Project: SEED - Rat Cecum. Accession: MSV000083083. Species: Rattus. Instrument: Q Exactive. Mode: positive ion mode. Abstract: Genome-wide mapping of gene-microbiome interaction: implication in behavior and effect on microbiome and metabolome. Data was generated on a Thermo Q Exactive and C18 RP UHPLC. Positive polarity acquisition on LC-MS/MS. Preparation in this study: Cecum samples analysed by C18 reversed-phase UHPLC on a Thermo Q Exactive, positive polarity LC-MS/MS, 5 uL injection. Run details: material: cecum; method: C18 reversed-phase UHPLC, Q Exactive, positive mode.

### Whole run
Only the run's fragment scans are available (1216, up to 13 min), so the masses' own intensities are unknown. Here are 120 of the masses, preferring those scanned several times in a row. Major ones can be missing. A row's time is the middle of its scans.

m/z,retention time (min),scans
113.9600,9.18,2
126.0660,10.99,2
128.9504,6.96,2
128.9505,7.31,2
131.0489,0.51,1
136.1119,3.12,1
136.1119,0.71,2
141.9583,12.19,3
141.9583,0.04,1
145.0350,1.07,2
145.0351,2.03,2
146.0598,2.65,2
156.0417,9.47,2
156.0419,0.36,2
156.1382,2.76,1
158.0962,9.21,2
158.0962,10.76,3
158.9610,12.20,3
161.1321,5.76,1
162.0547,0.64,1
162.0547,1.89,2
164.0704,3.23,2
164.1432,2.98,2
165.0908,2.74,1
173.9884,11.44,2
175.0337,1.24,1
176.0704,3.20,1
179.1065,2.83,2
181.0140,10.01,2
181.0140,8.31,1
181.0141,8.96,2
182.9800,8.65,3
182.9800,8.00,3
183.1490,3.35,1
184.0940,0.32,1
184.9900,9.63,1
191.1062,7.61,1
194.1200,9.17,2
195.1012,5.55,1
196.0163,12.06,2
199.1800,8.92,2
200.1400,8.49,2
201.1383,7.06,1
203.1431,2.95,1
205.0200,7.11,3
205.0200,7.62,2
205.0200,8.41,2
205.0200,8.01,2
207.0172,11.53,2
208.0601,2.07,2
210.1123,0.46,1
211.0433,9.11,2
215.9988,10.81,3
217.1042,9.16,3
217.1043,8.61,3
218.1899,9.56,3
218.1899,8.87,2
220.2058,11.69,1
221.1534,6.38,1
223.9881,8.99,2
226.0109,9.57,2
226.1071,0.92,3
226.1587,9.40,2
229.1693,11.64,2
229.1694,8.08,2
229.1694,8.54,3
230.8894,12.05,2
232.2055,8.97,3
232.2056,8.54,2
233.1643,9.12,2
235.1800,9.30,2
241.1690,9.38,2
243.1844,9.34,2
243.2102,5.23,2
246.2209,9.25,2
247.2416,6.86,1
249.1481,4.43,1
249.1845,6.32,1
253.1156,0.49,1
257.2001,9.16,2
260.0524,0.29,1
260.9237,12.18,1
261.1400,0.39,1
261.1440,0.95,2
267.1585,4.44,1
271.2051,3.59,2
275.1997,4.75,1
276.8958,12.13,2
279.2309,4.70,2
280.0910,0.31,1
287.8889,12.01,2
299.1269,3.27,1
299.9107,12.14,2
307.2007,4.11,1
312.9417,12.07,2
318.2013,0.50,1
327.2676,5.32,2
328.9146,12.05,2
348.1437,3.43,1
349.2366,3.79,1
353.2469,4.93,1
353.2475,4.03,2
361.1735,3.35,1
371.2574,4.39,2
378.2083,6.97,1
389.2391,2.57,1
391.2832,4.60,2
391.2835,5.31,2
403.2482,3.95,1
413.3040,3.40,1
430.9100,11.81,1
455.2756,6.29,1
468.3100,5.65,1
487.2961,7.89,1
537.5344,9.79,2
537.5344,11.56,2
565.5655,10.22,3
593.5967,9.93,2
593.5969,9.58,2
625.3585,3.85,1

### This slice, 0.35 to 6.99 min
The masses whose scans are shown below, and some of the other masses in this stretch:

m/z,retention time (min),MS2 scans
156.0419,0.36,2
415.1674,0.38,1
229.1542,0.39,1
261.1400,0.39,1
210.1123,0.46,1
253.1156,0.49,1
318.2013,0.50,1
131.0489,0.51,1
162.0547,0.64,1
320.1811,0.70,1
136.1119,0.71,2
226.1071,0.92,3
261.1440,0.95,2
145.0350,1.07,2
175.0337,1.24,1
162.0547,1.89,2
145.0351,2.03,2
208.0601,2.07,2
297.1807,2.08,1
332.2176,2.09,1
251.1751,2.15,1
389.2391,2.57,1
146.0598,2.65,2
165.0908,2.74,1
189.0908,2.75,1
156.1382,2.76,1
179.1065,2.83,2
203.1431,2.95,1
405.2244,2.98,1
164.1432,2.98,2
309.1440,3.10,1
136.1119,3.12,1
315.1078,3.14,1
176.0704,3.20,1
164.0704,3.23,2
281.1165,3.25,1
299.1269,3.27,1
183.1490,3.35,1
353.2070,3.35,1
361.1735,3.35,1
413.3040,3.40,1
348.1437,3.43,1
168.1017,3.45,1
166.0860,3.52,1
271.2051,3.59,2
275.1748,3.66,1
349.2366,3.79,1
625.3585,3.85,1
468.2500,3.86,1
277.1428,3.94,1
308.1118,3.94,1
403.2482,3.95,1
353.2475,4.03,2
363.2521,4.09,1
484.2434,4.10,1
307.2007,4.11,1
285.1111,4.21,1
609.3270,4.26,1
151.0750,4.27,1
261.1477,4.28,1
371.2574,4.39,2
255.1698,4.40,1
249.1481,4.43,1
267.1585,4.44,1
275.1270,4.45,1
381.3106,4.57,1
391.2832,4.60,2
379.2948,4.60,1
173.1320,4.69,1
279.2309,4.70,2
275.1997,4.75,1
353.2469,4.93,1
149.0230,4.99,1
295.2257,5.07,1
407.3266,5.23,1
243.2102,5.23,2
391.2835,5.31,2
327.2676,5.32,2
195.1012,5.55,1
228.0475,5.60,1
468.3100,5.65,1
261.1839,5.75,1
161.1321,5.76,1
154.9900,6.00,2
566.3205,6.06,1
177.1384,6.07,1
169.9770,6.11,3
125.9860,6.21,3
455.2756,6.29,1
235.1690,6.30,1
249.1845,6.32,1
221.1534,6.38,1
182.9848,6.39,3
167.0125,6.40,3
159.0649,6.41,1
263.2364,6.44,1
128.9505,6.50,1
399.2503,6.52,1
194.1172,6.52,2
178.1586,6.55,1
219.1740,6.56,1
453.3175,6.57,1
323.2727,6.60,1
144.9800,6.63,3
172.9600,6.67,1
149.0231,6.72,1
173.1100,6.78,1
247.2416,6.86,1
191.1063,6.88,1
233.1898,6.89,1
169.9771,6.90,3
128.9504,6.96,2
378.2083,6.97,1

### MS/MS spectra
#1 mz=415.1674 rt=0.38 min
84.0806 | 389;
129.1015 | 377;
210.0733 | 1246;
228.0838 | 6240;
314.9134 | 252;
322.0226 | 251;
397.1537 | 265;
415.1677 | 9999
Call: Ion C16H28N2NaO9+, likely [M+Na]+ of C16H28N2O9; structure open.
Peaks: 415.1677: precursor | 228.0838: C8H15NNaO5+ | 210.0733: C8H13NNaO4+ | 129.1015: C6H13N2O+ | 84.0806: C5H10N+
Chance of each structure for C16H28N2O9 [M+Na]+: alpha-FucpNAc-(1->3)-FucpNAc, CC(=O)NC1C(OC2C(O)C(C)OC(O)C2NC(C)=O)OC(C)C(O)C1O, p=24% | CC(=O)NC1C(C)OC(OC2C(O)C(O)OC(C)C2NC(C)=O)C(O)C1O, p=7% | CC(=O)NC1CC(O)C(CO)OC1OC1C(CO)OCC(NC(C)=O)C1O, p=3% | other, p=66%

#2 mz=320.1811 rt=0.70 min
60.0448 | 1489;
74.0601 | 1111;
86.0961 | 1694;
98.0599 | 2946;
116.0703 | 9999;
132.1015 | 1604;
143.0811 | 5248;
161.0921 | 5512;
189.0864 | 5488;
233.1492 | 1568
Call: Ion C13H26N3O6+, likely [M+H]+ of C13H25N3O6; structure open.
Peaks: 233.1492: C10H21N2O4+ | 189.0864: C7H13N2O4+ | 161.0921: C6H13N2O3+ | 143.0811: C6H11N2O2+ | 132.1015: C6H14NO2+ | 116.0703: C5H10NO2+ | 98.0599: C5H8NO+ | 86.0961: C5H12N+ | 74.0601: C3H8NO+ | 60.0448: C2H6NO+
Chance of each structure for C13H25N3O6 [M+H]+: Ser-Thr-Ile, CCC(C)C(NC(=O)C(NC(=O)C(N)CO)C(C)O)C(=O)O, p=11% | Ser-Thr-Leu, CC(C)CC(NC(=O)C(NC(=O)C(N)CO)C(C)O)C(=O)O, p=10% | other, p=79%

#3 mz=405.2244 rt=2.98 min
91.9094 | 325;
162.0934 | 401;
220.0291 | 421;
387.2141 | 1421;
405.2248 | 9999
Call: Ion formula C21H34NaO6+; adduct and structure open.
Peaks: 405.2248: precursor | 387.2141: C21H32NaO5+
Chance of each structure for C21H34O6 [M+Na]+: Stemphyloxin I, CCC(CO)C1C(C)(O)C(=O)C2CC(C)(O)CC(C)C2C1(C)C(=O)C=CO, p=33% | Bicycloalternarene B, CC(=CCCC(C)(O)C1CC2=C(CCC(O)C2=O)O1)CCC(O)C(C)(C)O, p=5% | Bicycloalternarene A, CC(C)=CCCC(C)(O)C(O)CCC(C)(O)C1CC2=C(CCC(O)C2=O)O1, p=3% | other, p=59%

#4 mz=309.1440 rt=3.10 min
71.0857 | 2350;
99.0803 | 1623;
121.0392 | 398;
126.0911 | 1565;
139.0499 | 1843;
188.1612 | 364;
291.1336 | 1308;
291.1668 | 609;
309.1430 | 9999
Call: Ion C15H21N2O5+, likely [M+H]+ of C15H20N2O5; structure open.
Peaks: 309.1430: precursor | 291.1336: C15H19N2O4+ | 139.0499: C6H7N2O2+ | 126.0911: C7H12NO+ | 121.0392: C6H5N2O+ | 99.0803: C6H11O+ | 71.0857: C5H11+

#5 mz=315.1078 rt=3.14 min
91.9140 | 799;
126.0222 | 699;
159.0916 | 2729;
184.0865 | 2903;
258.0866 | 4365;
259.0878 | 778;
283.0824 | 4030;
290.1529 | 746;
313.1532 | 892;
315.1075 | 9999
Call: Ion C15H15N4O4+, likely [M+H]+ of C15H14N4O4; structure open. Class: Pteridines and derivatives.
Peaks: 315.1075: precursor | 283.0824: C14H11N4O3+ | 258.0866: C13H12N3O3+ | 184.0865: C11H10N3+ | 159.0916: C10H11N2+

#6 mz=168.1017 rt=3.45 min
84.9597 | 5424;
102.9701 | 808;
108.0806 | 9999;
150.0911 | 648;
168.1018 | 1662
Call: Ion C9H14NO2+, likely [M+H]+ of C9H13NO2; structure open.
Peaks: 168.1018: precursor | 150.0911: C9H12NO+ | 108.0806: C7H10N+

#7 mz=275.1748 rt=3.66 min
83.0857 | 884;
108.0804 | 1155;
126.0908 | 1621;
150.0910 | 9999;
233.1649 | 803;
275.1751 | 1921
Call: Tentative composition C16H23N2O2+.
Peaks: 275.1751: precursor | 233.1649: C14H21N2O+ | 150.0910: C9H12NO+ | 126.0908: C7H12NO+ | 108.0804: C7H10N+ | 83.0857: C6H11+

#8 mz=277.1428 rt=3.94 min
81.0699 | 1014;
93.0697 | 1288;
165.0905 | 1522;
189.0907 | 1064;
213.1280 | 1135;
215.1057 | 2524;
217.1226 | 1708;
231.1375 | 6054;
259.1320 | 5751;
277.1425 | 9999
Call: Ion formula C16H21O4+; adduct and structure open.
Peaks: 277.1425: precursor | 259.1320: C16H19O3+ | 231.1375: C15H19O2+ | 217.1226: C14H17O2+ | 215.1057: C14H15O2+ | 213.1280: C15H17O+ | 189.0907: C12H13O2+ | 165.0905: C10H13O2+ | 93.0697: C7H9+ | 81.0699: C6H9+
Chance of each structure: CC(=CCC1=C(C)C(=O)C(C)=C(C)C1=O)CCC(=O)O as [M+H]+, p=23% | CC1=C(C)C(=O)C(CCC2(C)CCC(=O)O2)=C(C)C1=O as [M+H]+, p=13% | Tocopheronic acid, CC1=C(C)C(=O)C(CCC(C)(O)CCC(=O)O)=C(C)C1=O as [M+H-H2O]+, p=10% | other, p=54%

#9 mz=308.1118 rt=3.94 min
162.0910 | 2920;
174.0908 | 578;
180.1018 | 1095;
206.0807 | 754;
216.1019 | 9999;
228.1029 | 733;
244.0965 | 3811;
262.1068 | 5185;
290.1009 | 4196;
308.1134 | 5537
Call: Ion C15H18NO6+, likely [M+H]+ of C15H17NO6; structure open.
Peaks: 308.1134: precursor | 290.1009: C15H16NO5+ | 262.1068: C14H16NO4+ | 244.0965: C14H14NO3+ | 216.1019: C13H14NO2+ | 206.0807: C11H12NO3+ | 180.1018: C10H14NO2+ | 174.0908: C11H12NO+ | 162.0910: C10H12NO+

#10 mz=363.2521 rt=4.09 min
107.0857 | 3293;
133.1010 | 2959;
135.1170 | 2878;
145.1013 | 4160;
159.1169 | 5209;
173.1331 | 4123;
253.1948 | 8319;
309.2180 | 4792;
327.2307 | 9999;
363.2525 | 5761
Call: Ion C22H35O4+, likely [M+H]+ of C22H34O4; structure open. Class: Steroids and steroid derivatives.
Peaks: 363.2525: precursor | 327.2307: C22H31O2+ | 253.1948: C19H25+ | 173.1331: C13H17+ | 159.1169: C12H15+ | 145.1013: C11H13+ | 135.1170: C10H15+ | 133.1010: C10H13+ | 107.0857: C8H11+
Chance of each structure: Dinorhyocholic acid, CC(C(=O)O)C1CCC2C3C(O)C(O)C4CC(O)CCC4(C)C3CCC12C as [M+H-H2O]+, p=12% | CC1C(=O)OC2CC3C4CCC5CC(O)C(O)CC5(C)C4CCC3(C)C21 as [M+H]+, p=9% | CC(C(=O)O)C1CCC2C3CCC4CC(O)CCC4(C)C3C(=O)CC12C as [M+H]+, p=8% | Dinoravicholic acid, CC(C(=O)O)C1C(O)CC2C3C(O)CC4CC(O)CCC4(C)C3CCC21C as [M+H-H2O]+, p=7% | other, p=64%

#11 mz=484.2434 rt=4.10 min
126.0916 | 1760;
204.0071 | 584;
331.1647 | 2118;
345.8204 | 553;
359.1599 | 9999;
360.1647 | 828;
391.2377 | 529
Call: Ion formula C26H34N3O6+; adduct and structure open. Class: Tetrapyrroles and derivatives.
Peaks: 391.2377: C25H31N2O2+ | 359.1599: C19H23N2O5+ | 331.1647: C18H23N2O4+ | 126.0916: C7H12NO+

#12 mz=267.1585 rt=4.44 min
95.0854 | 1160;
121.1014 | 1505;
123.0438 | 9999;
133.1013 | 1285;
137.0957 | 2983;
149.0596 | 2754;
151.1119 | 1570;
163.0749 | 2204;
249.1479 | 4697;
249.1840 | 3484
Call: Ion C15H23O4+, likely [M+H]+ of C15H22O4; structure open.
Peaks: 249.1479: C15H21O3+ | 163.0749: C10H11O2+ | 151.1119: C10H15O+ | 149.0596: C9H9O2+ | 137.0957: C9H13O+ | 133.1013: C10H13+ | 123.0438: C7H7O2+ | 121.1014: C9H13+ | 95.0854: C7H11+
Chance of each structure for C15H22O4 [M+H]+: O=C(O)CCCCCCCCc1ccc(O)c(O)c1, p=22% | O=C(O)CCCCCCCCc1cc(O)cc(O)c1 (in silico), p=3% | other, p=75%

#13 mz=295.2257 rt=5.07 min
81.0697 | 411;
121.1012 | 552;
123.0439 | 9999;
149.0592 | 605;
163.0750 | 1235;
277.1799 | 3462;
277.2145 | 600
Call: Ion formula C18H31O3+; adduct and structure open.
Peaks: 149.0592: C9H9O2+ | 123.0439: C7H7O2+ | 121.1012: C9H13+ | 81.0697: C6H9+

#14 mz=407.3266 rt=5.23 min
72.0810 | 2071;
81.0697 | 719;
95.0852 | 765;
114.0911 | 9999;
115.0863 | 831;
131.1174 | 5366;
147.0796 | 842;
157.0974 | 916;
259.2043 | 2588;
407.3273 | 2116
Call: Ion formula C24H43N2O3+; adduct and structure open.
Peaks: 407.3273: precursor | 259.2043: C18H27O+ | 157.0974: C7H13N2O2+ | 147.0796: C10H11O+ | 131.1174: C6H15N2O+ | 115.0863: C5H11N2O+ | 114.0911: C6H12NO+ | 95.0852: C7H11+ | 81.0697: C6H9+ | 72.0810: C4H10N+

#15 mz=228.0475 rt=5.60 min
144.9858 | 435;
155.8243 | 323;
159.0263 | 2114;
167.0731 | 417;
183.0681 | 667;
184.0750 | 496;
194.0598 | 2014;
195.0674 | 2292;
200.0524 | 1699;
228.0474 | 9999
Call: Ion formula C13H10NOS+; adduct and structure open.
Peaks: 228.0474: precursor | 200.0524: C12H10NS+ | 195.0674: C13H9NO+• | 194.0598: C13H8NO+ | 184.0750: C12H10NO+ | 183.0681: C12H9NO+• | 167.0731: C12H9N+• | 159.0263: C10H7S+

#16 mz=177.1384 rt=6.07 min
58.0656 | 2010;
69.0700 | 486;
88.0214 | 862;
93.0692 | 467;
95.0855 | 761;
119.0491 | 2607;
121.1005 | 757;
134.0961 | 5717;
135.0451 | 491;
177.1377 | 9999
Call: Ion C11H17N2+, likely [M+H]+ of C11H16N2; structure open.
Peaks: 177.1377: precursor | 134.0961: C9H12N+ | 121.1005: C9H13+ | 95.0855: C7H11+ | 93.0692: C7H9+ | 69.0700: C5H9+ | 58.0656: C3H8N+
Chance of each structure for C11H16N2 [M+H]+: 1-(3-Methylphenyl)piperazine, Cc1cccc(N2CCNCC2)c1, p=19% | 1-(4-methylphenyl)piperazine, Cc1ccc(N2CCNCC2)cc1, p=5% | Ortho-Methylphenylpiperazine, Cc1ccccc1N1CCNCC1, p=3% | 1-methyl-3-phenylpiperazine, CN1CCNC(c2ccccc2)C1, p=3% | other, p=70%

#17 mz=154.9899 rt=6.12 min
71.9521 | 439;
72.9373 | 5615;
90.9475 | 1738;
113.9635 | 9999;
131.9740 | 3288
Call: Reads as inorganic or metal-containing ion.

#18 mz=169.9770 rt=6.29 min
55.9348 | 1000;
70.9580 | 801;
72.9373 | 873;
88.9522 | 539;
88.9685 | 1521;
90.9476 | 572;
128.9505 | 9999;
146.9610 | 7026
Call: Reads as inorganic or metal-containing ion.

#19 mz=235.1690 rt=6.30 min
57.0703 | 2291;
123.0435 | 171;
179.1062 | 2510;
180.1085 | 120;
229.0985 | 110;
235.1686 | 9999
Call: [M+H]+ of C15H22O2, probably 3,5-Ditert-butyl-4-hydroxybenzaldehyde, CC(C)(C)c1cc(C=O)cc(C(C)(C)C)c1O.
Peaks: 235.1686: precursor | 179.1062: C11H15O2+ | 123.0435: C7H7O2+ | 57.0703: C4H9+
Chance of each structure for C15H22O2 [M+H]+: 3,5-Ditert-butyl-4-hydroxybenzaldehyde, CC(C)(C)c1cc(C=O)cc(C(C)(C)C)c1O, p=88% | 3,5-Di-tert-butylsalicylaldehyde, CC(C)(C)c1cc(C=O)c(O)c(C(C)(C)C)c1, p=6% | other, p=6%

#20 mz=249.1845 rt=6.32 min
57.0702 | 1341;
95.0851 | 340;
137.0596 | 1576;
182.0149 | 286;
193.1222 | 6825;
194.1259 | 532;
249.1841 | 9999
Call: [M+H]+ of C16H24O2, probably 3',5'-Bis(tert-butyl)-4'-hydroxyacetophenone, CC(=O)c1cc(C(C)(C)C)c(O)c(C(C)(C)C)c1.
Peaks: 249.1841: precursor | 193.1222: C12H17O2+ | 137.0596: C8H9O2+ | 95.0851: C7H11+ | 57.0702: C4H9+
Chance of each structure for C16H24O2 [M+H]+: 3',5'-Bis(tert-butyl)-4'-hydroxyacetophenone, CC(=O)c1cc(C(C)(C)C)c(O)c(C(C)(C)C)c1, p=76% | 1-(3,5-ditert-butyl-2-hydroxyphenyl)ethanone, CC(=O)c1cc(C(C)(C)C)cc(C(C)(C)C)c1O, p=3% | 7-tert-butyl-2,2,8-trimethyl-3,4-dihydrochromen-6-ol, Cc1c2c(cc(O)c1C(C)(C)C)CCC(C)(C)O2, p=3% | other, p=18%

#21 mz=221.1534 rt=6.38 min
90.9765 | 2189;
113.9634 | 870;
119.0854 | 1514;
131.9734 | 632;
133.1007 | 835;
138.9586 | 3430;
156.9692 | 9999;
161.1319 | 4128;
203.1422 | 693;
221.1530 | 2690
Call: Tentative composition C14H21O2+. Some main peaks are unassigned, so the spectrum may be mixed.

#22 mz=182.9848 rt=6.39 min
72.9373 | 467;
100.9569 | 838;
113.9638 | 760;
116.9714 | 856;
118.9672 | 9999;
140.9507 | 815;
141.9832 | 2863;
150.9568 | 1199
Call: Reads as inorganic or metal-containing ion.

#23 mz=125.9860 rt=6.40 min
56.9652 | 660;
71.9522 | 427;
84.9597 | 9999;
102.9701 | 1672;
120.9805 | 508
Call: Likely calcium adduct ion: CaC3H4NO2+.

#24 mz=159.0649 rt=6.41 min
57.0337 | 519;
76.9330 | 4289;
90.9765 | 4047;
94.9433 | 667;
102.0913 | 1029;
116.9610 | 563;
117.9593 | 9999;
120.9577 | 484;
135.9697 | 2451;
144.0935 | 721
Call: Reads as inorganic or metal-containing ion. A better scan would help confirm this.

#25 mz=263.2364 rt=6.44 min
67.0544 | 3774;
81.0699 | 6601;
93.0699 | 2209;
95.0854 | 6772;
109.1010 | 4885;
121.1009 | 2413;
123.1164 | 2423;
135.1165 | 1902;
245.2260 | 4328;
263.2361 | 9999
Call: Ion formula C18H31O+; adduct and structure open. Class: Fatty Acyls.
Peaks: 263.2361: precursor | 245.2260: C18H29+ | 135.1165: C10H15+ | 123.1164: C9H15+ | 121.1009: C9H13+ | 109.1010: C8H13+ | 95.0854: C7H11+ | 93.0699: C7H9+ | 81.0699: C6H9+ | 67.0544: C5H7+

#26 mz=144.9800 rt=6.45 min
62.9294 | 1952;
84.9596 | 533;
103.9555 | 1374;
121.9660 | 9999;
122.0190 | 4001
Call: Reads as inorganic or metal-containing ion.

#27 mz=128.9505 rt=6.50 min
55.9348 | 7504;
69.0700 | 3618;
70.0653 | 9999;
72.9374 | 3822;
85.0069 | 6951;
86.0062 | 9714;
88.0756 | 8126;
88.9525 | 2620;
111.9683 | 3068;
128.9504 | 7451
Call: Likely iron adduct ion: FeC2H3NO2+. A better scan would help confirm this.

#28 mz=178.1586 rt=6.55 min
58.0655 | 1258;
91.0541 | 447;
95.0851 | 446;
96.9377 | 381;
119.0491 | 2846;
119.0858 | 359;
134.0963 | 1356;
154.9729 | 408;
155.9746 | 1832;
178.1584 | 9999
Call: Tentative composition C12H20N+.

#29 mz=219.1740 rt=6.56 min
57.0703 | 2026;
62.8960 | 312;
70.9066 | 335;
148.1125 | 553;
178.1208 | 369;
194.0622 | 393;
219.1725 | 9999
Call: Tentative composition C15H23O+.
Peaks: 219.1725: precursor | 57.0703: C4H9+

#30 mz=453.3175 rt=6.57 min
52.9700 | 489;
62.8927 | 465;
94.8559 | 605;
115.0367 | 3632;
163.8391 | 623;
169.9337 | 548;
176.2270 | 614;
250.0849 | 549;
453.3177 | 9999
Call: Ion formula C24H46NaO6+; adduct and structure open. A better scan would help confirm this.

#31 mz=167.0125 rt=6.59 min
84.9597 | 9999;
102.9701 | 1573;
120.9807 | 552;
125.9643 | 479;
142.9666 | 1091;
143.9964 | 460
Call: Reads as inorganic or metal-containing ion.

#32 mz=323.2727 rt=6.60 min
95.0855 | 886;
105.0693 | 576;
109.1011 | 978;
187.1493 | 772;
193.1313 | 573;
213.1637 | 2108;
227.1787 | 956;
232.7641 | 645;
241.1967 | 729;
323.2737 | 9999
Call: Tentative composition C24H35+.

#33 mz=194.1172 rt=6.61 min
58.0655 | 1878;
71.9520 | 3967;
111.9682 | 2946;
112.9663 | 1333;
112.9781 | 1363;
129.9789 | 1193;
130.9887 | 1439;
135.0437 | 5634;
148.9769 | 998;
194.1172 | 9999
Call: Ion C11H16NO2+, likely [M]+ of C11H16NO2; structure open.

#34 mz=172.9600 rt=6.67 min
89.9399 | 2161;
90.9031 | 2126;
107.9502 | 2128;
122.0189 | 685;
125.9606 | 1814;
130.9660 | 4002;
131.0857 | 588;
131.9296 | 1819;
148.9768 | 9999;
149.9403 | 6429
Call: Reads as inorganic or metal-containing ion.

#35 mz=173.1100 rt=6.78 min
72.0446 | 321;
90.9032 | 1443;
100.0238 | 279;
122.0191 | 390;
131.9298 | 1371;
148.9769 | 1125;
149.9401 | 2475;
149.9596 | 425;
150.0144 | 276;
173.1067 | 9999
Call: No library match. No confident formula.

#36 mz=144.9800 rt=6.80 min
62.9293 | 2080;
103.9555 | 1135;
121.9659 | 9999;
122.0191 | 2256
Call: Reads as inorganic or metal-containing ion.

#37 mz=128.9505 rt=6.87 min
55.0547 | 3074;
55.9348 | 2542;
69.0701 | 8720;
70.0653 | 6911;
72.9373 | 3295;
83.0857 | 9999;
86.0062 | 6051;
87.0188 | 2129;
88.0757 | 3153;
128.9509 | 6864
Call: Likely iron adduct ion: FeC2H3NO2+. A better scan would help confirm this.

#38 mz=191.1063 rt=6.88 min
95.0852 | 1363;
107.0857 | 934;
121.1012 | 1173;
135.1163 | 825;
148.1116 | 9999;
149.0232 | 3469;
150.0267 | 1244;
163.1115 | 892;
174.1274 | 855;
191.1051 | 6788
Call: Tentative composition C12H15O2+. This spectrum alone may not be enough to confirm it.

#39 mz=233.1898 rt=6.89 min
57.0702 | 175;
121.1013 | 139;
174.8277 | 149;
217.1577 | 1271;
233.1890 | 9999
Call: Ion C16H25O+, likely [M+H]+ of C16H24O; structure open.
Peaks: 233.1890: precursor | 217.1577: C15H21O+ | 121.1013: C9H13+ | 57.0702: C4H9+

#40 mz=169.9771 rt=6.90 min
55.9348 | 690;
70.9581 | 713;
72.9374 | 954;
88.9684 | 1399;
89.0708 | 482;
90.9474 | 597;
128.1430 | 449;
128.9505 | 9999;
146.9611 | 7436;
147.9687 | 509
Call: Reads as inorganic or metal-containing ion.

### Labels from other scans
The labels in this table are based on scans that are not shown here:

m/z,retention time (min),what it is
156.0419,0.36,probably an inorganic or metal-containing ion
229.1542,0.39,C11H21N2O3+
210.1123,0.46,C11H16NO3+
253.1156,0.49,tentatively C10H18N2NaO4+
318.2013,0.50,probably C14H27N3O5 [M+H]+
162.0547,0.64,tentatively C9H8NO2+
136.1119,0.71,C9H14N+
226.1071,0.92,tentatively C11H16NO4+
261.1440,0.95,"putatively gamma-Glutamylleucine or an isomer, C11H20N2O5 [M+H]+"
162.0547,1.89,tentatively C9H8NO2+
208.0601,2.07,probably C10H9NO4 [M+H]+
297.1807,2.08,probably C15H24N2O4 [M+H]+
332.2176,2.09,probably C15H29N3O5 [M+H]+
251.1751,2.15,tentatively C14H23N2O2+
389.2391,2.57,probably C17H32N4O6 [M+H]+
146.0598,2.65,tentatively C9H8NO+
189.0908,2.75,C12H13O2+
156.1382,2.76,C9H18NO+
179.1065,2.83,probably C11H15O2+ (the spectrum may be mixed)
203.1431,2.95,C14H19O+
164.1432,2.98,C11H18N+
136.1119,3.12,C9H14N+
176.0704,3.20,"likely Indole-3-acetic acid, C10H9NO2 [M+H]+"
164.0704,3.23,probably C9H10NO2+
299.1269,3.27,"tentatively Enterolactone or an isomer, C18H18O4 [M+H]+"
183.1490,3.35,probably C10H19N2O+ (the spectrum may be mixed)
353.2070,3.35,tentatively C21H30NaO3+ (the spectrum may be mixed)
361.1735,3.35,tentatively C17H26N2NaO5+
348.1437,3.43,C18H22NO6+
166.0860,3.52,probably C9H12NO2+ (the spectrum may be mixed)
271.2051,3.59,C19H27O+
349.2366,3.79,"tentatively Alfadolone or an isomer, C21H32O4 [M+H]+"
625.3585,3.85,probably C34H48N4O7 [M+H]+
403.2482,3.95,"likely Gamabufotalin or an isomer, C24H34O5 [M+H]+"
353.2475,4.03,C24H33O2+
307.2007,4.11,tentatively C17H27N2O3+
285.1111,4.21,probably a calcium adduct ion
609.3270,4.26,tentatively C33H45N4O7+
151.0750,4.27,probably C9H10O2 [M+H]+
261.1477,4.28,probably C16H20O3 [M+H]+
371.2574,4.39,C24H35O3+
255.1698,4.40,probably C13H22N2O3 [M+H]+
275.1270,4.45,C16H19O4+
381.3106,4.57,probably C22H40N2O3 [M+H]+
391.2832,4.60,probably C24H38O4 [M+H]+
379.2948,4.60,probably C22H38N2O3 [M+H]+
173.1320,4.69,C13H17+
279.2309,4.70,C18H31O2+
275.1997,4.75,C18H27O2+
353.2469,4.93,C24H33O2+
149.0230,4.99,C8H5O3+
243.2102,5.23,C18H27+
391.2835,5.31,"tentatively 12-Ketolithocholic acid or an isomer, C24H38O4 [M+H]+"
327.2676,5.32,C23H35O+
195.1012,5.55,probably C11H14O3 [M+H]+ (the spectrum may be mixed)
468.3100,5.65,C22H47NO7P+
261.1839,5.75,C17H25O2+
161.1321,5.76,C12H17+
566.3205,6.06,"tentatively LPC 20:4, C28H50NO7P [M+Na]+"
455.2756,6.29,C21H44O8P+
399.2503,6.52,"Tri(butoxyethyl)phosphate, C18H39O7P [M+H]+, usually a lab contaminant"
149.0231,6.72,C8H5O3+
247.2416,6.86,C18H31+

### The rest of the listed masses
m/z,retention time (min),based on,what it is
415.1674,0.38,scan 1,probably C16H28N2O9 [M+Na]+
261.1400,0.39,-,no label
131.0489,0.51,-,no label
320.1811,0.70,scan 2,probably C13H25N3O6 [M+H]+
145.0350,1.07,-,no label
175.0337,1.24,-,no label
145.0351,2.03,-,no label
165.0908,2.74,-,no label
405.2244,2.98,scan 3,C21H34NaO6+
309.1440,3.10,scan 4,probably C15H20N2O5 [M+H]+
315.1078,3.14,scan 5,probably C15H14N4O4 [M+H]+
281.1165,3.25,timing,probably [M+H-H2O]+ of the molecule that gives 299.1269 (tentatively Enterolactone or an isomer)
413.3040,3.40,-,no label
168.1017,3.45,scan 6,probably C9H13NO2 [M+H]+
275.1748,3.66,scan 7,tentatively C16H23N2O2+
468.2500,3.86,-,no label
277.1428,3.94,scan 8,C16H21O4+
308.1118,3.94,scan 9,probably C15H17NO6 [M+H]+
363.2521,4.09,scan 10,probably C22H34O4 [M+H]+
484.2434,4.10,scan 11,C26H34N3O6+
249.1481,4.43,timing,probably [M+H-H2O]+ of the molecule that gives 267.1585 (C15H22O4)
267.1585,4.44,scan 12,probably C15H22O4 [M+H]+
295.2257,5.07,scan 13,C18H31O3+
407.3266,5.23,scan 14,C24H43N2O3+
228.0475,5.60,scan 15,C13H10NOS+
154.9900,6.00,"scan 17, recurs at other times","probably an inorganic or metal-containing ion (perhaps background, or a peak's tail)"
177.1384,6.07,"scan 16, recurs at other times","probably C11H16N2 [M+H]+ (perhaps background, or a peak's tail)"
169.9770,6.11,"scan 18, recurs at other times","probably an inorganic or metal-containing ion (perhaps background, or a peak's tail)"
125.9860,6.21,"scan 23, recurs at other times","probably a calcium adduct ion (perhaps background, or a peak's tail)"
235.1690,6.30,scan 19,"likely 3,5-Ditert-butyl-4-hydroxybenzaldehyde, C15H22O2 [M+H]+, usually a lab contaminant"
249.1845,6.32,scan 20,"likely 3',5'-Bis(tert-butyl)-4'-hydroxyacetophenone, C16H24O2 [M+H]+, usually a lab contaminant"
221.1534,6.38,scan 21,tentatively C14H21O2+ (the spectrum may be mixed)
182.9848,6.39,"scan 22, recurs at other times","probably an inorganic or metal-containing ion (perhaps background, or a peak's tail)"
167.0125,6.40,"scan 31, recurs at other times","probably an inorganic or metal-containing ion (perhaps background, or a peak's tail)"
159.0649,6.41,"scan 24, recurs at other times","probably an inorganic or metal-containing ion (perhaps background, or a peak's tail)"
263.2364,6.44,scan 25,C18H31O+
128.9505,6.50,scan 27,probably an iron adduct ion
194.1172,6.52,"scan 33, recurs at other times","probably C11H16NO2 [M]+ (perhaps background, or a peak's tail)"
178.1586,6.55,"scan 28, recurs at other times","tentatively C12H20N+ (perhaps background, or a peak's tail)"
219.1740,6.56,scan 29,tentatively C15H23O+
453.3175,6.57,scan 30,probably C24H46NaO6+
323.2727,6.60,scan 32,tentatively C24H35+
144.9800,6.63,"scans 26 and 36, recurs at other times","probably an inorganic or metal-containing ion (perhaps background, or a peak's tail)"
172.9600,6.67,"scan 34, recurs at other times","probably an inorganic or metal-containing ion (perhaps background, or a peak's tail)"
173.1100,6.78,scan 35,no label
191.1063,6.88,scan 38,tentatively C12H15O2+
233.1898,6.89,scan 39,probably C16H24O [M+H]+
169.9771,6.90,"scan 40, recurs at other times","probably an inorganic or metal-containing ion (perhaps background, or a peak's tail)"
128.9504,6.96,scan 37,probably an iron adduct ion
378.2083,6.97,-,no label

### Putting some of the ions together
- At 3.27 min, 2 masses probably come from one molecule, tentatively Enterolactone or an isomer (C18H18O4): 299.1269 [M+H]+ and 281.1165 [M+H-H2O]+.
- At 4.44 min, 2 masses probably come from one molecule, C15H22O4: 267.1585 [M+H]+ and 249.1481 [M+H-H2O]+.